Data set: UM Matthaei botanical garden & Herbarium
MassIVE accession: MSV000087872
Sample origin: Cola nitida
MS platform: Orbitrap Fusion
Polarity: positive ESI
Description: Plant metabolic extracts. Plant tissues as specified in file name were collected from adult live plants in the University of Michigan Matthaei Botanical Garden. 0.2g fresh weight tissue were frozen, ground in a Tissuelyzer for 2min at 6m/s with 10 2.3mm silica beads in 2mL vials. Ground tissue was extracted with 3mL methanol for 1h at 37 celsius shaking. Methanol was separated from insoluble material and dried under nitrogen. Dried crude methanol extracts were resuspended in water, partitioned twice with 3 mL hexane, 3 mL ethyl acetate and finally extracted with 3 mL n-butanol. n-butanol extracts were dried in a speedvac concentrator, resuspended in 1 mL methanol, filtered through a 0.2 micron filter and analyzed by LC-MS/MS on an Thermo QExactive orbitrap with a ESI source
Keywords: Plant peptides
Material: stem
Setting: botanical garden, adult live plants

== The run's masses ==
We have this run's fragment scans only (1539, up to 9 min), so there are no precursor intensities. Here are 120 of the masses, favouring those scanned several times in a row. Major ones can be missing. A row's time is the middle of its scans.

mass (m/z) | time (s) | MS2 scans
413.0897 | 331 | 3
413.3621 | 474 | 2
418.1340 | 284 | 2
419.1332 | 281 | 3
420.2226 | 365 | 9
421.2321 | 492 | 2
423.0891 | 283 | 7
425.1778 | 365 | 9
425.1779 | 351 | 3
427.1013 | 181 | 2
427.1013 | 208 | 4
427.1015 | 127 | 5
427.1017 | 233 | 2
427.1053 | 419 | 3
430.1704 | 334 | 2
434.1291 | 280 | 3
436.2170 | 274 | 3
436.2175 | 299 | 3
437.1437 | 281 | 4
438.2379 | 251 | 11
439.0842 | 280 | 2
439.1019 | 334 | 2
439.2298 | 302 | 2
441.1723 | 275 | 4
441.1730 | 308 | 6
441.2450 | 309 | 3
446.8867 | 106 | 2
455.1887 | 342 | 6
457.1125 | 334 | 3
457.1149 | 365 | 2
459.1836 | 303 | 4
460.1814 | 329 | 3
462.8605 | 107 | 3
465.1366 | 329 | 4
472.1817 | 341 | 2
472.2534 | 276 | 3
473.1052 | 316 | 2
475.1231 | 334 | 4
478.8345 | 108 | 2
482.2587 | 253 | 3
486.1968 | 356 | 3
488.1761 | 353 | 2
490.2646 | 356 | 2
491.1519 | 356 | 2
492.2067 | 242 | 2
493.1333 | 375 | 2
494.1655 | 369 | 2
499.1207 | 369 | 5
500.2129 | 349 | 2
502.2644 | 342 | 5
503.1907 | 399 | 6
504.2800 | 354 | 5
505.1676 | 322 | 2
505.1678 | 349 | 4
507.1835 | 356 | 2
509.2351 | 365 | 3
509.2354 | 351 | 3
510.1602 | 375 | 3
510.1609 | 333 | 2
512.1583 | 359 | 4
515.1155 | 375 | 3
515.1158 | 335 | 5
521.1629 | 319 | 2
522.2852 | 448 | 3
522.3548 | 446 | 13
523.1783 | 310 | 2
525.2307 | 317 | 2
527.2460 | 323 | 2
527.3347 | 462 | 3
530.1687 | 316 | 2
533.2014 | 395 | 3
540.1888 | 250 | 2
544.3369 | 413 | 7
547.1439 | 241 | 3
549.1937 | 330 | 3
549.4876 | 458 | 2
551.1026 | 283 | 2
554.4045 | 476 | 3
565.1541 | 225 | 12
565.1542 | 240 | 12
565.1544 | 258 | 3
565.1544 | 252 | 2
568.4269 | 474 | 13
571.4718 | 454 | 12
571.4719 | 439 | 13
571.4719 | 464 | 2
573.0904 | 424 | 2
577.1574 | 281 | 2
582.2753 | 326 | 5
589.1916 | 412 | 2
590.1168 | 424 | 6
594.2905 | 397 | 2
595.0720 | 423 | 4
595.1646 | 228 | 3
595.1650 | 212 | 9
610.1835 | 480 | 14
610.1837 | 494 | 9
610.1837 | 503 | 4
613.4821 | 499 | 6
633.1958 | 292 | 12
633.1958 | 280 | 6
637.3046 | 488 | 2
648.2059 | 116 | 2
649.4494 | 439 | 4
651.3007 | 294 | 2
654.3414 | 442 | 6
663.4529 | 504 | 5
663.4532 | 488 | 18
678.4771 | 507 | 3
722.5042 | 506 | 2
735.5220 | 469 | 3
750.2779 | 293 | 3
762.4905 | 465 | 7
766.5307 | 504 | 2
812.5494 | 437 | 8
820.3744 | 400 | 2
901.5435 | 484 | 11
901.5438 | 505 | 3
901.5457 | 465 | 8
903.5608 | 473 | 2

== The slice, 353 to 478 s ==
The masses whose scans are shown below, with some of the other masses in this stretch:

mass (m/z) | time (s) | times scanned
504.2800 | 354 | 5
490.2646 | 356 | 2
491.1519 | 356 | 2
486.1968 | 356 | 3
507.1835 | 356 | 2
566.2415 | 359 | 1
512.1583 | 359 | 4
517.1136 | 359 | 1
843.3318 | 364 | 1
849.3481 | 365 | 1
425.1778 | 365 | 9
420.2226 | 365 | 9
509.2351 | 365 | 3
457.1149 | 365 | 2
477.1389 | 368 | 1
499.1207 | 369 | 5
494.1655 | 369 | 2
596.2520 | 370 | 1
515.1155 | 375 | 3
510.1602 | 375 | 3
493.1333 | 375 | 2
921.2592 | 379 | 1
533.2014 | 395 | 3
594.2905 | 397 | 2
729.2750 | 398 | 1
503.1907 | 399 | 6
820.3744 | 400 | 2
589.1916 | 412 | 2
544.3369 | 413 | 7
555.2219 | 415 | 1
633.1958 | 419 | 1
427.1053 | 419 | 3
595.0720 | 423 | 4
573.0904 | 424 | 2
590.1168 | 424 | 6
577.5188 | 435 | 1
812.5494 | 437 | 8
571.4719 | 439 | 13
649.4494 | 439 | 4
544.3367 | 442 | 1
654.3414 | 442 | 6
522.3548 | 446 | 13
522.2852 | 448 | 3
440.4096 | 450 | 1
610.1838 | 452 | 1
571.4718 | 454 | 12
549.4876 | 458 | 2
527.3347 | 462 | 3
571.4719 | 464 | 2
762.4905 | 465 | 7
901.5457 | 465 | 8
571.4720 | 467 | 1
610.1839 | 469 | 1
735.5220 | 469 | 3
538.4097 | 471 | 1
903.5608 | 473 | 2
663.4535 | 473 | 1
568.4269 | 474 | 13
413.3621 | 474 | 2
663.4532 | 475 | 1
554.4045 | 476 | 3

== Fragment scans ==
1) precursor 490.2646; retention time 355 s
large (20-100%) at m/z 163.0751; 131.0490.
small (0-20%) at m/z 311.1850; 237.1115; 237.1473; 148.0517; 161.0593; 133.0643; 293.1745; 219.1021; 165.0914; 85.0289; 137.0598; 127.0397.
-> Tentative composition C23H40NO10+. Estimated probability 0.68.
Assigned peaks:
311.1850 C17H27O5+
237.1115 C13H17O4+
163.0751 C10H11O2+
161.0593 C10H9O2+
131.0490 C9H7O+

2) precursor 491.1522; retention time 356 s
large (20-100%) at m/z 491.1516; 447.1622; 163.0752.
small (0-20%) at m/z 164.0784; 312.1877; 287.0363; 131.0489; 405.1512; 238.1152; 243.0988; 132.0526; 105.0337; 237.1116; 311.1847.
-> Tentative composition C22H28NaO11+. Estimated probability 0.51.
Assigned peaks:
491.1516 precursor
447.1622 C21H28NaO9+ loss of CO2
405.1512 C19H26NaO8+ loss of C3H2O3
287.0363 C9H12NaO9+
243.0988 C13H16NaO3+
237.1116 C13H17O4+
163.0752 C10H11O2+
131.0489 C9H7O+
105.0337 C7H5O+

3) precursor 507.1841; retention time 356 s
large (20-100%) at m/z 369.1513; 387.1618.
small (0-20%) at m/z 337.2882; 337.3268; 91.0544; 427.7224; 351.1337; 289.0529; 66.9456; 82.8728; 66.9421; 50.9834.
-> Tentative composition C23H32NaO11+. Estimated probability 0.68.
Assigned peaks:
387.1618 C16H28NaO9+
369.1513 C16H26NaO8+

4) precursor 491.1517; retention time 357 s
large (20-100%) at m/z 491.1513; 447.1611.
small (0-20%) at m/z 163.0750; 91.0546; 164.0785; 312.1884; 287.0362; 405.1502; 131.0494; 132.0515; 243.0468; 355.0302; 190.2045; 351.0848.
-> Tentative composition C22H28NaO11+. Estimated probability 0.51.
Assigned peaks:
491.1513 precursor
447.1611 C21H28NaO9+ loss of CO2
355.0302 C14H11O11+
351.0848 C20H15O6+
287.0362 C9H12NaO9+
243.0468 C8H12NaO7+
163.0750 C10H11O2+
131.0494 C9H7O+
91.0546 C7H7+

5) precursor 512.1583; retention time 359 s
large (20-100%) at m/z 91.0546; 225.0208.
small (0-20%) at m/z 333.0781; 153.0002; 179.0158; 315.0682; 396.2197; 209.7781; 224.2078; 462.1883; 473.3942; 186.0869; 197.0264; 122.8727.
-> Small ions: 91.0546 C7H7+. Often a marker: 91.0546 (benzyl or tropylium); isomers are possible. Tentative formulas, best first: C23H30NO10S+ 0.27. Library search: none.

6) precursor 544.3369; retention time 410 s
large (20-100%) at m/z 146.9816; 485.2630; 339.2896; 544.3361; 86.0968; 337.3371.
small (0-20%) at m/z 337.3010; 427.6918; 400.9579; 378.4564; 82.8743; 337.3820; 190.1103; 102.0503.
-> Likely formula C26H52NO7P ([M+Na]+, ion C26H52NNaO7P+). Estimated probability 0.95. Likely class: Glycerophospholipids.
Assigned peaks:
544.3361 precursor
485.2630 C23H43NaO7P+ loss of C3H9N
339.2896 C21H39O3+
337.3820 C24H49+
146.9816 C2H5NaO4P+
86.0968 C5H12N+

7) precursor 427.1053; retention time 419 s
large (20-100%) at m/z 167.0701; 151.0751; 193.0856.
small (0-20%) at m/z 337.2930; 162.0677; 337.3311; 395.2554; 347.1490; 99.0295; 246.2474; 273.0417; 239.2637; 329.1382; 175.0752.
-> Likely formula C19H22O9S ([M+H]+, ion C19H23O9S+). Estimated probability 0.98.
Possible structures for C19H22O9S [M+H]+ (probability):
18% COc1cc(OC)c2c(c1)OC(c1ccc(OC)c(OC)c1)C(OS(=O)(=O)O)C2 (in silico)
82% something else
Assigned peaks:
193.0856 C11H13O3+
167.0701 C9H11O3+
151.0751 C9H11O2+

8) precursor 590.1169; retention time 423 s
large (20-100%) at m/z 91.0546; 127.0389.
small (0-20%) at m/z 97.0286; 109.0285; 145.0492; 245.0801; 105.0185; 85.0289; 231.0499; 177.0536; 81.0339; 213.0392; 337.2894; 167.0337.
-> Small ions: 109.0285 C6H5O2+, 97.0286 C5H5O2+, 91.0546 C7H7+. Often a marker: 91.0546 (benzyl or tropylium); isomers are possible. Tentative formulas, best first: C23H28NO15S+ 0.33. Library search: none.

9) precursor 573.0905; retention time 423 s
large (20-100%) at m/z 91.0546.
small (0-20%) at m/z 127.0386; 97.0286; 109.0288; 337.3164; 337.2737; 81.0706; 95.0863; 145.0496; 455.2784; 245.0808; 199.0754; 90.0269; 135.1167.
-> Small ions: 109.0288 C6H5O2+, 97.0286 C5H5O2+, 91.0546 C7H7+. Often a marker: 91.0546 (benzyl or tropylium); isomers are possible. Tentative formulas, best first: C23H25O15S+ 0.41; C19H25O20+ 0.35; C26H21O15+ 0.24. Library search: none.

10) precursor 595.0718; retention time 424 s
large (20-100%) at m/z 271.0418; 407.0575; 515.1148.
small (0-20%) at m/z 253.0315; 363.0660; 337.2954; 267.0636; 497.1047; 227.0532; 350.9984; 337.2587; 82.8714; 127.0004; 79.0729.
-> Neutral losses: SO3 to 515.1148. Tentative formulas, best first: C23H24NaO15S+ 0.68. The first would be C23H24O15S as [M+Na]+. Assuming C23H24NaO15S+: assigned ions: 515.1148 C23H24NaO12+, 363.0660 C19H16NaO4S+, 267.0636 C14H12NaO4+. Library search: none.

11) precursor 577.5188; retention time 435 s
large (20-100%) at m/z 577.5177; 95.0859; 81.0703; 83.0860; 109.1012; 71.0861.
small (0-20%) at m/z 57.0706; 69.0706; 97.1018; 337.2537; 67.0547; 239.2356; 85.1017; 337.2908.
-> Ion formula C37H69O4+; adduct and structure open. Estimated probability 1.00.
Assigned peaks:
577.5177 precursor
109.1012 C8H13+
97.1018 C7H13+
95.0859 C7H11+
85.1017 C6H13+
83.0860 C6H11+
81.0703 C6H9+
71.0861 C5H11+
69.0706 C5H9+
67.0547 C5H7+
57.0706 C4H9+

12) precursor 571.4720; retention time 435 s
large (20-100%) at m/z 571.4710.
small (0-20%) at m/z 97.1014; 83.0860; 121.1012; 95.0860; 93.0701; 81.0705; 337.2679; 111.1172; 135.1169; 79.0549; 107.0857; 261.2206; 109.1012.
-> Tentative composition C37H63O4+.
Assigned peaks:
571.4710 precursor
261.2206 C18H29O+
135.1169 C10H15+
121.1012 C9H13+
111.1172 C8H15+
109.1012 C8H13+
107.0857 C8H11+
97.1014 C7H13+
95.0860 C7H11+
93.0701 C7H9+
83.0860 C6H11+
81.0705 C6H9+
79.0549 C6H7+

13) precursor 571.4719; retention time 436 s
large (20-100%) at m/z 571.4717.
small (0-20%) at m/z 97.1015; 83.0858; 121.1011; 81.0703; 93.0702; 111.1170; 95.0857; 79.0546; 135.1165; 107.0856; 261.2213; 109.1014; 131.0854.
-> Tentative composition C37H63O4+.
Assigned peaks:
571.4717 precursor
261.2213 C18H29O+
135.1165 C10H15+
131.0854 C10H11+
121.1011 C9H13+
111.1170 C8H15+
109.1014 C8H13+
107.0856 C8H11+
97.1015 C7H13+
95.0857 C7H11+
93.0702 C7H9+
83.0858 C6H11+
81.0703 C6H9+
79.0546 C6H7+

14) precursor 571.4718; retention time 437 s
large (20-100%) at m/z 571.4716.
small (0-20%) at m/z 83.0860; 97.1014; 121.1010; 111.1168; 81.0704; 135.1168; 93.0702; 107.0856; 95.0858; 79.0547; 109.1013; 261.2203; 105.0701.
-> Tentative composition C37H63O4+.
Assigned peaks:
571.4716 precursor
261.2203 C18H29O+
135.1168 C10H15+
121.1010 C9H13+
111.1168 C8H15+
109.1013 C8H13+
107.0856 C8H11+
105.0701 C8H9+
97.1014 C7H13+
95.0858 C7H11+
93.0702 C7H9+
83.0860 C6H11+
81.0704 C6H9+
79.0547 C6H7+

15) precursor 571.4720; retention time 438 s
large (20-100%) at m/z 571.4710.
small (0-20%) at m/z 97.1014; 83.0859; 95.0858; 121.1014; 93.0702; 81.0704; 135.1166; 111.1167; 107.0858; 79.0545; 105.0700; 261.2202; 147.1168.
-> Tentative composition C37H63O4+.
Assigned peaks:
571.4710 precursor
147.1168 C11H15+
135.1166 C10H15+
121.1014 C9H13+
111.1167 C8H15+
107.0858 C8H11+
105.0700 C8H9+
97.1014 C7H13+
95.0858 C7H11+
93.0702 C7H9+
83.0859 C6H11+
81.0704 C6H9+
79.0545 C6H7+

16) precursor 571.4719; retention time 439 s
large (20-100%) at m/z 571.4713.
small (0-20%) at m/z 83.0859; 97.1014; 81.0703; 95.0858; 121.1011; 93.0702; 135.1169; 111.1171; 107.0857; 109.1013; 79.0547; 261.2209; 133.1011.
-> Tentative composition C37H63O4+.
Assigned peaks:
571.4713 precursor
261.2209 C18H29O+
135.1169 C10H15+
133.1011 C10H13+
121.1011 C9H13+
111.1171 C8H15+
109.1013 C8H13+
107.0857 C8H11+
97.1014 C7H13+
95.0858 C7H11+
93.0702 C7H9+
83.0859 C6H11+
81.0703 C6H9+
79.0547 C6H7+

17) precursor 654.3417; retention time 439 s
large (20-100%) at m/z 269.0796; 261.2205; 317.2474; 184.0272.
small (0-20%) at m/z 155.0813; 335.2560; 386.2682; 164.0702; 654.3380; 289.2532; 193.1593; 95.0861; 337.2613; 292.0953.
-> Small ions: 95.0861 C7H11+. No formula scored well. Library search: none.

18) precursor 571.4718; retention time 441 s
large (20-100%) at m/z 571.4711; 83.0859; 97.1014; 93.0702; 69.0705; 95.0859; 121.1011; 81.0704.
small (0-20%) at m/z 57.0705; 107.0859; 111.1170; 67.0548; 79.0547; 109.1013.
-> Tentative composition C37H63O4+.
Assigned peaks:
571.4711 precursor
121.1011 C9H13+
111.1170 C8H15+
109.1013 C8H13+
107.0859 C8H11+
97.1014 C7H13+
95.0859 C7H11+
93.0702 C7H9+
83.0859 C6H11+
81.0704 C6H9+
79.0547 C6H7+
69.0705 C5H9+
67.0548 C5H7+
57.0705 C4H9+

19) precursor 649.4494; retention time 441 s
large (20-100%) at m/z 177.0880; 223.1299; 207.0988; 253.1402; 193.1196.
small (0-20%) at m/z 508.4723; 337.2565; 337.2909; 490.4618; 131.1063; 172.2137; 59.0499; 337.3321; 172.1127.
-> Small ions: 172.1127 C12H14N+, 59.0499 C3H7O+. No formula scored well. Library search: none.

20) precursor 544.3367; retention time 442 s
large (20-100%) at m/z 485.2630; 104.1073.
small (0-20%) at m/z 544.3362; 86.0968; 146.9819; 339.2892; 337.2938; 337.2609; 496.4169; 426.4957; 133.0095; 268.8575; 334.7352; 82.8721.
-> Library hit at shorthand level: LPC 18:1 | C26H52NO7P | [M+Na]+.
Assigned peaks:
544.3362 precursor
485.2630 C23H43NaO7P+ loss of C3H9N
339.2892 C21H39O3+
146.9819 C2H5NaO4P+
104.1073 C5H14NO+
86.0968 C5H12N+

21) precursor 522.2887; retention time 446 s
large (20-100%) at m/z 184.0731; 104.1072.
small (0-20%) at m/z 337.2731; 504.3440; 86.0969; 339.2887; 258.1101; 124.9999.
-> Small ions: 104.1072 C5H14NO+, 86.0969 C5H12N+. Often a marker: 104.1072 (choline); isomers are possible. Tentative formulas, best first: C28H44NO6S+ 0.35; C22H45NNaO11+ 0.24. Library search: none.

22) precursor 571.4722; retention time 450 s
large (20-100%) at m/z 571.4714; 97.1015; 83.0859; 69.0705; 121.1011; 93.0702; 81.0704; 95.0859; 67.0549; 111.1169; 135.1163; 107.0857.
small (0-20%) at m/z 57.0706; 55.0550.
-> Ion formula C37H63O4+; adduct and structure open. Estimated probability 0.99.
Assigned peaks:
571.4714 precursor
135.1163 C10H15+
121.1011 C9H13+
111.1169 C8H15+
107.0857 C8H11+
97.1015 C7H13+
95.0859 C7H11+
93.0702 C7H9+
83.0859 C6H11+
81.0704 C6H9+
69.0705 C5H9+
67.0549 C5H7+
57.0706 C4H9+
55.0550 C4H7+

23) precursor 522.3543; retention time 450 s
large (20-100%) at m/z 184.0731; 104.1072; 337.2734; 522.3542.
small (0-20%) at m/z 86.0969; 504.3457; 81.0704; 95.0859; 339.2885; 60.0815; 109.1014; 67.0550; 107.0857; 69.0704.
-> Appears at about the same time as scan 20, and together they fit one molecule, C26H52NO7P, as [M+Na]+ there and [M+H]+ here. LPC 18:1, C26H52NO7P, [M+H]+; lysophosphatidylcholine by its class-specific fragments.
Assigned peaks:
522.3542 precursor
504.3457 C26H51NO6P+ loss of H2O
337.2734 C21H37O3+
184.0731 C5H15NO4P+
104.1072 C5H14NO+
86.0969 C5H12N+
81.0704 C6H9+

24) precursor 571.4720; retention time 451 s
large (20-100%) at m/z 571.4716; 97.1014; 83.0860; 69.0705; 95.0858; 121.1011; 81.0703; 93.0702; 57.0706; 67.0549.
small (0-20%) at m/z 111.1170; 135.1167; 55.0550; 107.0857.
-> Ion formula C37H63O4+; adduct and structure open. Estimated probability 0.99.
Assigned peaks:
571.4716 precursor
135.1167 C10H15+
121.1011 C9H13+
111.1170 C8H15+
107.0857 C8H11+
97.1014 C7H13+
95.0858 C7H11+
93.0702 C7H9+
83.0860 C6H11+
81.0703 C6H9+
69.0705 C5H9+
67.0549 C5H7+
57.0706 C4H9+
55.0550 C4H7+

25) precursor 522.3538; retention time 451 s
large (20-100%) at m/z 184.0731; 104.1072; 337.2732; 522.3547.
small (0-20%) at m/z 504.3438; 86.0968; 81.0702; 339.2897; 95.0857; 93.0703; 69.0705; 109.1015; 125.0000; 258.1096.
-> Appears at about the same time as scan 20, and the two masses fit one molecule, C26H52NO7P, as [M+Na]+ there and [M+H]+ here. lysophosphatidylcholine; LPC 18:1; C26H52NO7P; [M+H]+.
Assigned peaks:
522.3547 precursor
504.3438 C26H51NO6P+ loss of H2O
337.2732 C21H37O3+
184.0731 C5H15NO4P+
104.1072 C5H14NO+
86.0968 C5H12N+

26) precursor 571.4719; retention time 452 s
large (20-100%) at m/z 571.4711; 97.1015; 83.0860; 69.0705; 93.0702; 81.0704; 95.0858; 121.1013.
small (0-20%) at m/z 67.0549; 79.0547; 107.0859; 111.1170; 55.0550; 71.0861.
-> Ion formula C37H63O4+; adduct and structure open. Estimated probability 0.99. Likely class: Glycerolipids.
Assigned peaks:
571.4711 precursor
121.1013 C9H13+
111.1170 C8H15+
107.0859 C8H11+
97.1015 C7H13+
95.0858 C7H11+
93.0702 C7H9+
83.0860 C6H11+
81.0704 C6H9+
79.0547 C6H7+
71.0861 C5H11+
69.0705 C5H9+
67.0549 C5H7+
55.0550 C4H7+

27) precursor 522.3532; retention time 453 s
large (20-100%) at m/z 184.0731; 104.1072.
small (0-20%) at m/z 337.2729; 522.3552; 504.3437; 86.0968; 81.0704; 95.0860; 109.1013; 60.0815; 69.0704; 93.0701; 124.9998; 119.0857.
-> Comes out with scan 20, and together they fit one molecule, C26H52NO7P, as [M+Na]+ there and [M+H]+ here. [M+H]+ of LPC 18:1, C26H52NO7P (rule-based lipid annotation).
Assigned peaks:
522.3552 precursor
504.3437 C26H51NO6P+ loss of H2O
337.2729 C21H37O3+
184.0731 C5H15NO4P+
104.1072 C5H14NO+
86.0968 C5H12N+

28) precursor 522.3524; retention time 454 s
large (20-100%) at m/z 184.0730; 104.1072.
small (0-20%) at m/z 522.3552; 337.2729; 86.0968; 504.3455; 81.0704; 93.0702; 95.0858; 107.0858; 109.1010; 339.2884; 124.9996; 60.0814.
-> This mass peaks at the same time as that of scan 20, and the two masses fit one molecule, C26H52NO7P, as [M+Na]+ there and [M+H]+ here. LPC 18:1, C26H52NO7P, [M+H]+; lysophosphatidylcholine by its class-specific fragments. Double-bond position and branching are not determined.
Assigned peaks:
522.3552 precursor
504.3455 C26H51NO6P+ loss of H2O
337.2729 C21H37O3+
184.0730 C5H15NO4P+
104.1072 C5H14NO+
86.0968 C5H12N+

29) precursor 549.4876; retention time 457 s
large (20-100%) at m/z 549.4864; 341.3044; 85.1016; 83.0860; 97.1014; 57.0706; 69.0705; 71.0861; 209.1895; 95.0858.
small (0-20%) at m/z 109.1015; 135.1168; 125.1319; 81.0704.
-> Ion formula C35H65O4+; adduct and structure open. Estimated probability 0.99.
Assigned peaks:
549.4864 precursor
341.3044 C21H41O3+
209.1895 C14H25O+
135.1168 C10H15+
125.1319 C9H17+
109.1015 C8H13+
97.1014 C7H13+
95.0858 C7H11+
85.1016 C6H13+
83.0860 C6H11+
81.0704 C6H9+
71.0861 C5H11+
69.0705 C5H9+
57.0706 C4H9+

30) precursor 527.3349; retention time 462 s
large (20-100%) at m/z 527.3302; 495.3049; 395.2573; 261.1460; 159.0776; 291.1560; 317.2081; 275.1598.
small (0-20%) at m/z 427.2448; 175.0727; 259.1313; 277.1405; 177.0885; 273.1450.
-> No formula scored well. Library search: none.

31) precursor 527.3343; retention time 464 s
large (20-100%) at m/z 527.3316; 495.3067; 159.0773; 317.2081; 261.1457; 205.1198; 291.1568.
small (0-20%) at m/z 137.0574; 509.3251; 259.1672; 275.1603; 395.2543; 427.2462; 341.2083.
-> Likely formula C30H48O6 ([M+Na]+, ion C30H48NaO6+). Estimated probability 0.91.
Assigned peaks:
527.3316 precursor
509.3251 C30H46NaO5+ loss of H2O
495.3067 C29H44NaO5+ loss of CH4O
427.2462 C24H36NaO5+
395.2543 C24H36NaO3+
341.2083 C20H30NaO3+
317.2081 C18H30NaO3+
291.1568 C15H24NaO4+
261.1457 C14H22NaO3+
259.1672 C15H24NaO2+
205.1198 C11H18NaO2+
159.0773 C9H12NaO+
137.0574 C6H10NaO2+

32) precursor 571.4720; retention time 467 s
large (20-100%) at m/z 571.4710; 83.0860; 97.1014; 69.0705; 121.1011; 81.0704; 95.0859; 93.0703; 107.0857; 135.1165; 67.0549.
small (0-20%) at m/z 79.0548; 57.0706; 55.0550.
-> Ion formula C37H63O4+; adduct and structure open. Estimated probability 0.99.
Assigned peaks:
571.4710 precursor
135.1165 C10H15+
121.1011 C9H13+
107.0857 C8H11+
97.1014 C7H13+
95.0859 C7H11+
93.0703 C7H9+
83.0860 C6H11+
81.0704 C6H9+
79.0548 C6H7+
69.0705 C5H9+
67.0549 C5H7+
57.0706 C4H9+
55.0550 C4H7+

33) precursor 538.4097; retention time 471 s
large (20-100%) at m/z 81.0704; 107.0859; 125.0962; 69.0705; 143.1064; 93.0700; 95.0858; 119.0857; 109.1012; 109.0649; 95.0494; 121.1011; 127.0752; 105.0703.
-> Tentative composition C31H56NO6+. Estimated probability 0.80.
Assigned peaks:
143.1064 C8H15O2+
127.0752 C7H11O2+
125.0962 C8H13O+
121.1011 C9H13+
119.0857 C9H11+
109.1012 C8H13+
109.0649 C7H9O+
107.0859 C8H11+
105.0703 C8H9+
95.0858 C7H11+
95.0494 C6H7O+
93.0700 C7H9+
81.0704 C6H9+
69.0705 C5H9+

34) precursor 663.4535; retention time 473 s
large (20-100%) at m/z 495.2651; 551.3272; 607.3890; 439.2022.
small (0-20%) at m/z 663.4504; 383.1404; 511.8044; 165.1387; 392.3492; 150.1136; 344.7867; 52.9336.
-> Tris(2,4-di-tert-butylphenyl)phosphate, C42H63O4P, [M+H]+, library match (level 2). SMILES CC(C)(C)c1ccc(OP(=O)(Oc2ccc(C(C)(C)C)cc2C(C)(C)C)Oc2ccc(C(C)(C)C)cc2C(C)(C)C)c(C(C)(C)C)c1.
Assigned peaks:
663.4504 precursor
607.3890 C38H56O4P+ loss of C4H8
551.3272 C34H48O4P+
495.2651 C30H40O4P+
439.2022 C26H32O4P+
383.1404 C22H24O4P+

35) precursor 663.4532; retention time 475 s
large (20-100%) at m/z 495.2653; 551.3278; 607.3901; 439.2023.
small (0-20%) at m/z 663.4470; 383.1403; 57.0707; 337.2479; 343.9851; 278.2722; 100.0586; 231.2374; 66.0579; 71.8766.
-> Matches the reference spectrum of Tris(2,4-di-tert-butylphenyl)phosphate. Formula C42H63O4P, ion [M+H]+, structure CC(C)(C)c1ccc(OP(=O)(Oc2ccc(C(C)(C)C)cc2C(C)(C)C)Oc2ccc(C(C)(C)C)cc2C(C)(C)C)c(C(C)(C)C)c1.
Assigned peaks:
663.4470 precursor
607.3901 C38H56O4P+ loss of C4H8
551.3278 C34H48O4P+
495.2653 C30H40O4P+
439.2023 C26H32O4P+
383.1403 C22H24O4P+

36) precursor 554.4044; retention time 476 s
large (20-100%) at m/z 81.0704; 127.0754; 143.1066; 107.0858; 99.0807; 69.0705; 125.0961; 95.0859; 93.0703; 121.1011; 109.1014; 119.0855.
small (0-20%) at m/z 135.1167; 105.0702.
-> Tentative formulas, best first: C31H56NO7+ 0.84. Assuming C31H56NO7+: fragments: 143.1066 C8H15O2+, 135.1167 C10H15+, 127.0754 C7H11O2+, 125.0961 C8H13O+, 121.1011 C9H13+, 119.0855 C9H11+, 109.1014 C8H13+, 107.0858 C8H11+, 105.0702 C8H9+, 99.0807 C6H11O+, 95.0859 C7H11+, 93.0703 C7H9+, 81.0704 C6H9+, 69.0705 C5H9+. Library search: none. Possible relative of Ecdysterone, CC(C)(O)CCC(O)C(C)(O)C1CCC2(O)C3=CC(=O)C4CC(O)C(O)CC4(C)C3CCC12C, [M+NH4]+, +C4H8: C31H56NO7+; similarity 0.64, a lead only.

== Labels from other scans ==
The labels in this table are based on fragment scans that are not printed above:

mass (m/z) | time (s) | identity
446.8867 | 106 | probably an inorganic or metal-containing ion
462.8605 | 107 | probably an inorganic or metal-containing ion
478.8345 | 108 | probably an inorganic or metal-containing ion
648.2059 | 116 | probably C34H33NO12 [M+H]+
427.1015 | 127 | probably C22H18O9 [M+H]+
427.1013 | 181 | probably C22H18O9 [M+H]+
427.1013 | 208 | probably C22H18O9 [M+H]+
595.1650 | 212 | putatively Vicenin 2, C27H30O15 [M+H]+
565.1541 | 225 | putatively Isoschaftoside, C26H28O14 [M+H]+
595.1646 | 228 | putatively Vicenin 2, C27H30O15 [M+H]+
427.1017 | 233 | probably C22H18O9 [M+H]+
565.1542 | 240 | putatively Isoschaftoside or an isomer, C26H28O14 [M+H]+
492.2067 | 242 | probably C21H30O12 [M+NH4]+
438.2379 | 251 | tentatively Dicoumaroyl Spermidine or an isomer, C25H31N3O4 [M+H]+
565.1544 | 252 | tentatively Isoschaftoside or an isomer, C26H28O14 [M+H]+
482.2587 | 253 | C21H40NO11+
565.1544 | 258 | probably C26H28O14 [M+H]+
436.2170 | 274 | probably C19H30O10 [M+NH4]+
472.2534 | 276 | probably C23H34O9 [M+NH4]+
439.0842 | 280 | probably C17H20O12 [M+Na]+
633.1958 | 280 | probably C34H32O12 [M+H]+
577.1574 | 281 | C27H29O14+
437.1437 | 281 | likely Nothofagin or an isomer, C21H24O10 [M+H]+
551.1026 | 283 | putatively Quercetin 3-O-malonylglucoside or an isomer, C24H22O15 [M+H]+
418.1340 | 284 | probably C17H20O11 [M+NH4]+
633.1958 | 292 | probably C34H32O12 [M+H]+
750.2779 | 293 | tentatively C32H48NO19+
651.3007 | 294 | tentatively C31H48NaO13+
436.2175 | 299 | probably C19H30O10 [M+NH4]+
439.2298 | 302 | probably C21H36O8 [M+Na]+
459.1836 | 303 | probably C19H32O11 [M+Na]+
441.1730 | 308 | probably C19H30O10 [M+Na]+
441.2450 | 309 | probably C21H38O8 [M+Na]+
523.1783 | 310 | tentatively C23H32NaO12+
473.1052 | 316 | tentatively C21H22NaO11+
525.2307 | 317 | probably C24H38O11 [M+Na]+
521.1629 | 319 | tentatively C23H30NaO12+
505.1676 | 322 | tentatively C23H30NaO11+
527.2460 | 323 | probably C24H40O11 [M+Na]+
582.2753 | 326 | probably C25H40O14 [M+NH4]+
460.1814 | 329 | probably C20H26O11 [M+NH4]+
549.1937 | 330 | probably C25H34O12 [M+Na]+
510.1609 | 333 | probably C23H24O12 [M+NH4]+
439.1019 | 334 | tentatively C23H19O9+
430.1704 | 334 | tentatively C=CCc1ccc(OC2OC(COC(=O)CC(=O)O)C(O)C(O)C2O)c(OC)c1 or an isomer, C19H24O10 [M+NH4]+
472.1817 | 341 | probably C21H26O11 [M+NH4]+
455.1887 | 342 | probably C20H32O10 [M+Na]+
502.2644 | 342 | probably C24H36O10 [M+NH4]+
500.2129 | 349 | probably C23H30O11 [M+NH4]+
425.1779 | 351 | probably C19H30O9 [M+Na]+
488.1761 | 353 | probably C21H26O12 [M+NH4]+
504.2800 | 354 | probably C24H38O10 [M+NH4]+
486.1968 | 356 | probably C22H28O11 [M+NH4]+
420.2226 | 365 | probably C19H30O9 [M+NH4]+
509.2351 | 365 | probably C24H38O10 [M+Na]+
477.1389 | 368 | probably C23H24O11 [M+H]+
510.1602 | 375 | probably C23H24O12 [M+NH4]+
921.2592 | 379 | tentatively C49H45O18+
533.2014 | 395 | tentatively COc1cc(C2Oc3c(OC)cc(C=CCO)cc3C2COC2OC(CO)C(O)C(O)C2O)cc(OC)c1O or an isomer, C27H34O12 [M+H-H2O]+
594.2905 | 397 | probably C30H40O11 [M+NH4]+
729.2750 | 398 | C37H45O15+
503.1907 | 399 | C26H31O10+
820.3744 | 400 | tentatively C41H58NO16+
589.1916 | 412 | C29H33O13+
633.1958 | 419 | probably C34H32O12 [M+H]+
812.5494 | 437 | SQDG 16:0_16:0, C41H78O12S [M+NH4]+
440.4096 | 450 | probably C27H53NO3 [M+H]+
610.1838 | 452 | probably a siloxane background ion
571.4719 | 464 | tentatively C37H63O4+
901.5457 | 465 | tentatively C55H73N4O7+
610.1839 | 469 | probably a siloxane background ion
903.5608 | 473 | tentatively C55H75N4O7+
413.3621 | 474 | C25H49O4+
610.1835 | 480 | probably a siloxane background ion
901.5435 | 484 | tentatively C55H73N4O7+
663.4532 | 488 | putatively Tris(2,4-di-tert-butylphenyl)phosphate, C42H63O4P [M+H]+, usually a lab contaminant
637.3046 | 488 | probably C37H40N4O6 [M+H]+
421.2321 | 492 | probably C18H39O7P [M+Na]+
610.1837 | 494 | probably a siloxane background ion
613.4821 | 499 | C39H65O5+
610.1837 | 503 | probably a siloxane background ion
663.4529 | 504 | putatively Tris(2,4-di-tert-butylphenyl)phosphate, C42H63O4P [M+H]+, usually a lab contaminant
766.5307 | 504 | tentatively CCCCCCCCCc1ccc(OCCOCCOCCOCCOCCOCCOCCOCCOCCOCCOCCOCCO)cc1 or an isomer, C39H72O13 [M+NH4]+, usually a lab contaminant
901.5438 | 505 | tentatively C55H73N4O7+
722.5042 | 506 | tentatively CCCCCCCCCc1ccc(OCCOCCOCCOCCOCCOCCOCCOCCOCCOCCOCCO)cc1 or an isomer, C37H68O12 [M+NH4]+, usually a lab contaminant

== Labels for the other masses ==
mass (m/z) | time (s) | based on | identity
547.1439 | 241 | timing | probably [M+H-H2O]+ of the molecule that gives 565.1542 (putatively Isoschaftoside or an isomer)
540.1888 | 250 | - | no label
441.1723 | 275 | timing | probably [M+Na]+ of the molecule that gives 436.2170 (C19H30O10)
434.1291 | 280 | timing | probably [M+NH4]+ of the molecule that gives 439.0842 (C17H20O12)
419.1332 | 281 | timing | probably [M+H-H2O]+ of the molecule that gives 437.1437 (likely Nothofagin or an isomer)
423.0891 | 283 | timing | probably [M+Na]+ of the molecule that gives 418.1340 (C17H20O11)
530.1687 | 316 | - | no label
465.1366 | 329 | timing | probably [M+Na]+ of the molecule that gives 460.1814 (C20H26O11)
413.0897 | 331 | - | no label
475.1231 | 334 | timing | probably [M+H-H2O]+ of the molecule that gives 510.1609 (C23H24O12)
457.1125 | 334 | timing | probably [M+H-2H2O]+ of the molecule that gives 510.1609 (C23H24O12)
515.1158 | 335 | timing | probably [M+Na]+ of the molecule that gives 510.1609 (C23H24O12)
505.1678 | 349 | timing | probably [M+Na]+ of the molecule that gives 500.2129 (C23H30O11)
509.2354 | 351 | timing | probably [M+Na]+ of the molecule that gives 504.2800 (C24H38O10)
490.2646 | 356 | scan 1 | tentatively C23H40NO10+
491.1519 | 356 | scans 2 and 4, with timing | probably [M+Na]+ of the molecule that gives 486.1968 (C22H28O11)
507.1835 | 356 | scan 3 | tentatively C23H32NaO11+
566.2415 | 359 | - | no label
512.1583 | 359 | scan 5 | no label
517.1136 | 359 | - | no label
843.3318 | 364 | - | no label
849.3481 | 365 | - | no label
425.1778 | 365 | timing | probably [M+Na]+ of the molecule that gives 420.2226 (C19H30O9)
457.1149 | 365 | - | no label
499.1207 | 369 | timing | probably [M+Na]+ of the molecule that gives 477.1389 (C23H24O11)
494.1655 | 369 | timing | probably [M+NH4]+ of the molecule that gives 477.1389 (C23H24O11)
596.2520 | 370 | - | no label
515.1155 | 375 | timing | probably [M+Na]+ of the molecule that gives 510.1602 (C23H24O12)
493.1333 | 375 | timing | probably [M+H]+ of the molecule that gives 510.1602 (C23H24O12)
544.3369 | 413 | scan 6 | probably C26H52NO7P [M+Na]+
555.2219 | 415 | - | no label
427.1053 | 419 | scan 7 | probably C19H22O9S [M+H]+
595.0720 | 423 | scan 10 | no label
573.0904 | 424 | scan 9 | no label
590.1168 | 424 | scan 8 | no label
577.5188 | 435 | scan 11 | C37H69O4+
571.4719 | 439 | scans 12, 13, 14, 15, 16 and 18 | tentatively C37H63O4+
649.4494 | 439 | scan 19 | no label
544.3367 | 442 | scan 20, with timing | probably [M+Na]+ of the molecule that gives 522.3548 (LPC 18:1)
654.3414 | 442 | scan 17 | no label
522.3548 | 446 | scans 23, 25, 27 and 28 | LPC 18:1, C26H52NO7P [M+H]+
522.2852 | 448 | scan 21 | no label
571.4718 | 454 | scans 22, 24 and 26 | C37H63O4+
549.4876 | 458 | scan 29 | C35H65O4+
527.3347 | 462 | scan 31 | probably C30H48O6 [M+Na]+
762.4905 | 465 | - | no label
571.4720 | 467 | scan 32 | C37H63O4+
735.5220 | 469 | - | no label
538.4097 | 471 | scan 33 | tentatively C31H56NO6+
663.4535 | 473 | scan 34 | putatively Tris(2,4-di-tert-butylphenyl)phosphate, C42H63O4P [M+H]+, usually a lab contaminant
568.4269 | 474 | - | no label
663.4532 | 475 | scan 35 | putatively Tris(2,4-di-tert-butylphenyl)phosphate, C42H63O4P [M+H]+, usually a lab contaminant
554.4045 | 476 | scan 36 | no label
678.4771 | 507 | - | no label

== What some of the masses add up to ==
- At 240 s, 2 masses probably come from one molecule, putatively Isoschaftoside or an isomer (C26H28O14): 565.1542 [M+H]+ and 547.1439 [M+H-H2O]+.
- At 274 s, 2 masses probably come from one molecule, C19H30O10: 436.2170 [M+NH4]+ and 441.1723 [M+Na]+.
- At 280 s, 2 masses probably come from one molecule, C17H20O12: 439.0842 [M+Na]+ and 434.1291 [M+NH4]+.
- At 281 s, 2 masses probably come from one molecule, likely Nothofagin or an isomer (C21H24O10): 437.1437 [M+H]+ and 419.1332 [M+H-H2O]+.
- At 284 s, 2 masses probably come from one molecule, C17H20O11: 418.1340 [M+NH4]+ and 423.0891 [M+Na]+.
- At 329 s, 2 masses probably come from one molecule, C20H26O11: 460.1814 [M+NH4]+ and 465.1366 [M+Na]+.
- At 333 s, 4 masses probably come from one molecule, C23H24O12: 510.1609 [M+NH4]+, 515.1158 [M+Na]+, 475.1231 [M+H-H2O]+ and 457.1125 [M+H-2H2O]+.
- At 349 s, 2 masses probably come from one molecule, C23H30O11: 500.2129 [M+NH4]+ and 505.1678 [M+Na]+.
- At 354 s, 2 masses probably come from one molecule, C24H38O10: 504.2800 [M+NH4]+ and 509.2354 [M+Na]+.
- At 356 s, 2 masses probably come from one molecule, C22H28O11: 486.1968 [M+NH4]+ and 491.1519 [M+Na]+.
- At 365 s, 2 masses probably come from one molecule, C19H30O9: 420.2226 [M+NH4]+ and 425.1778 [M+Na]+.
- At 368 s, 3 masses probably come from one molecule, C23H24O11: 477.1389 [M+H]+, 499.1207 [M+Na]+ and 494.1655 [M+NH4]+.
- At 375 s, 3 masses probably come from one molecule, C23H24O12: 510.1602 [M+NH4]+, 493.1333 [M+H]+ and 515.1155 [M+Na]+.
- At 446 s, 2 masses probably come from one molecule, LPC 18:1 (C26H52NO7P): 522.3548 [M+H]+ and 544.3367 [M+Na]+.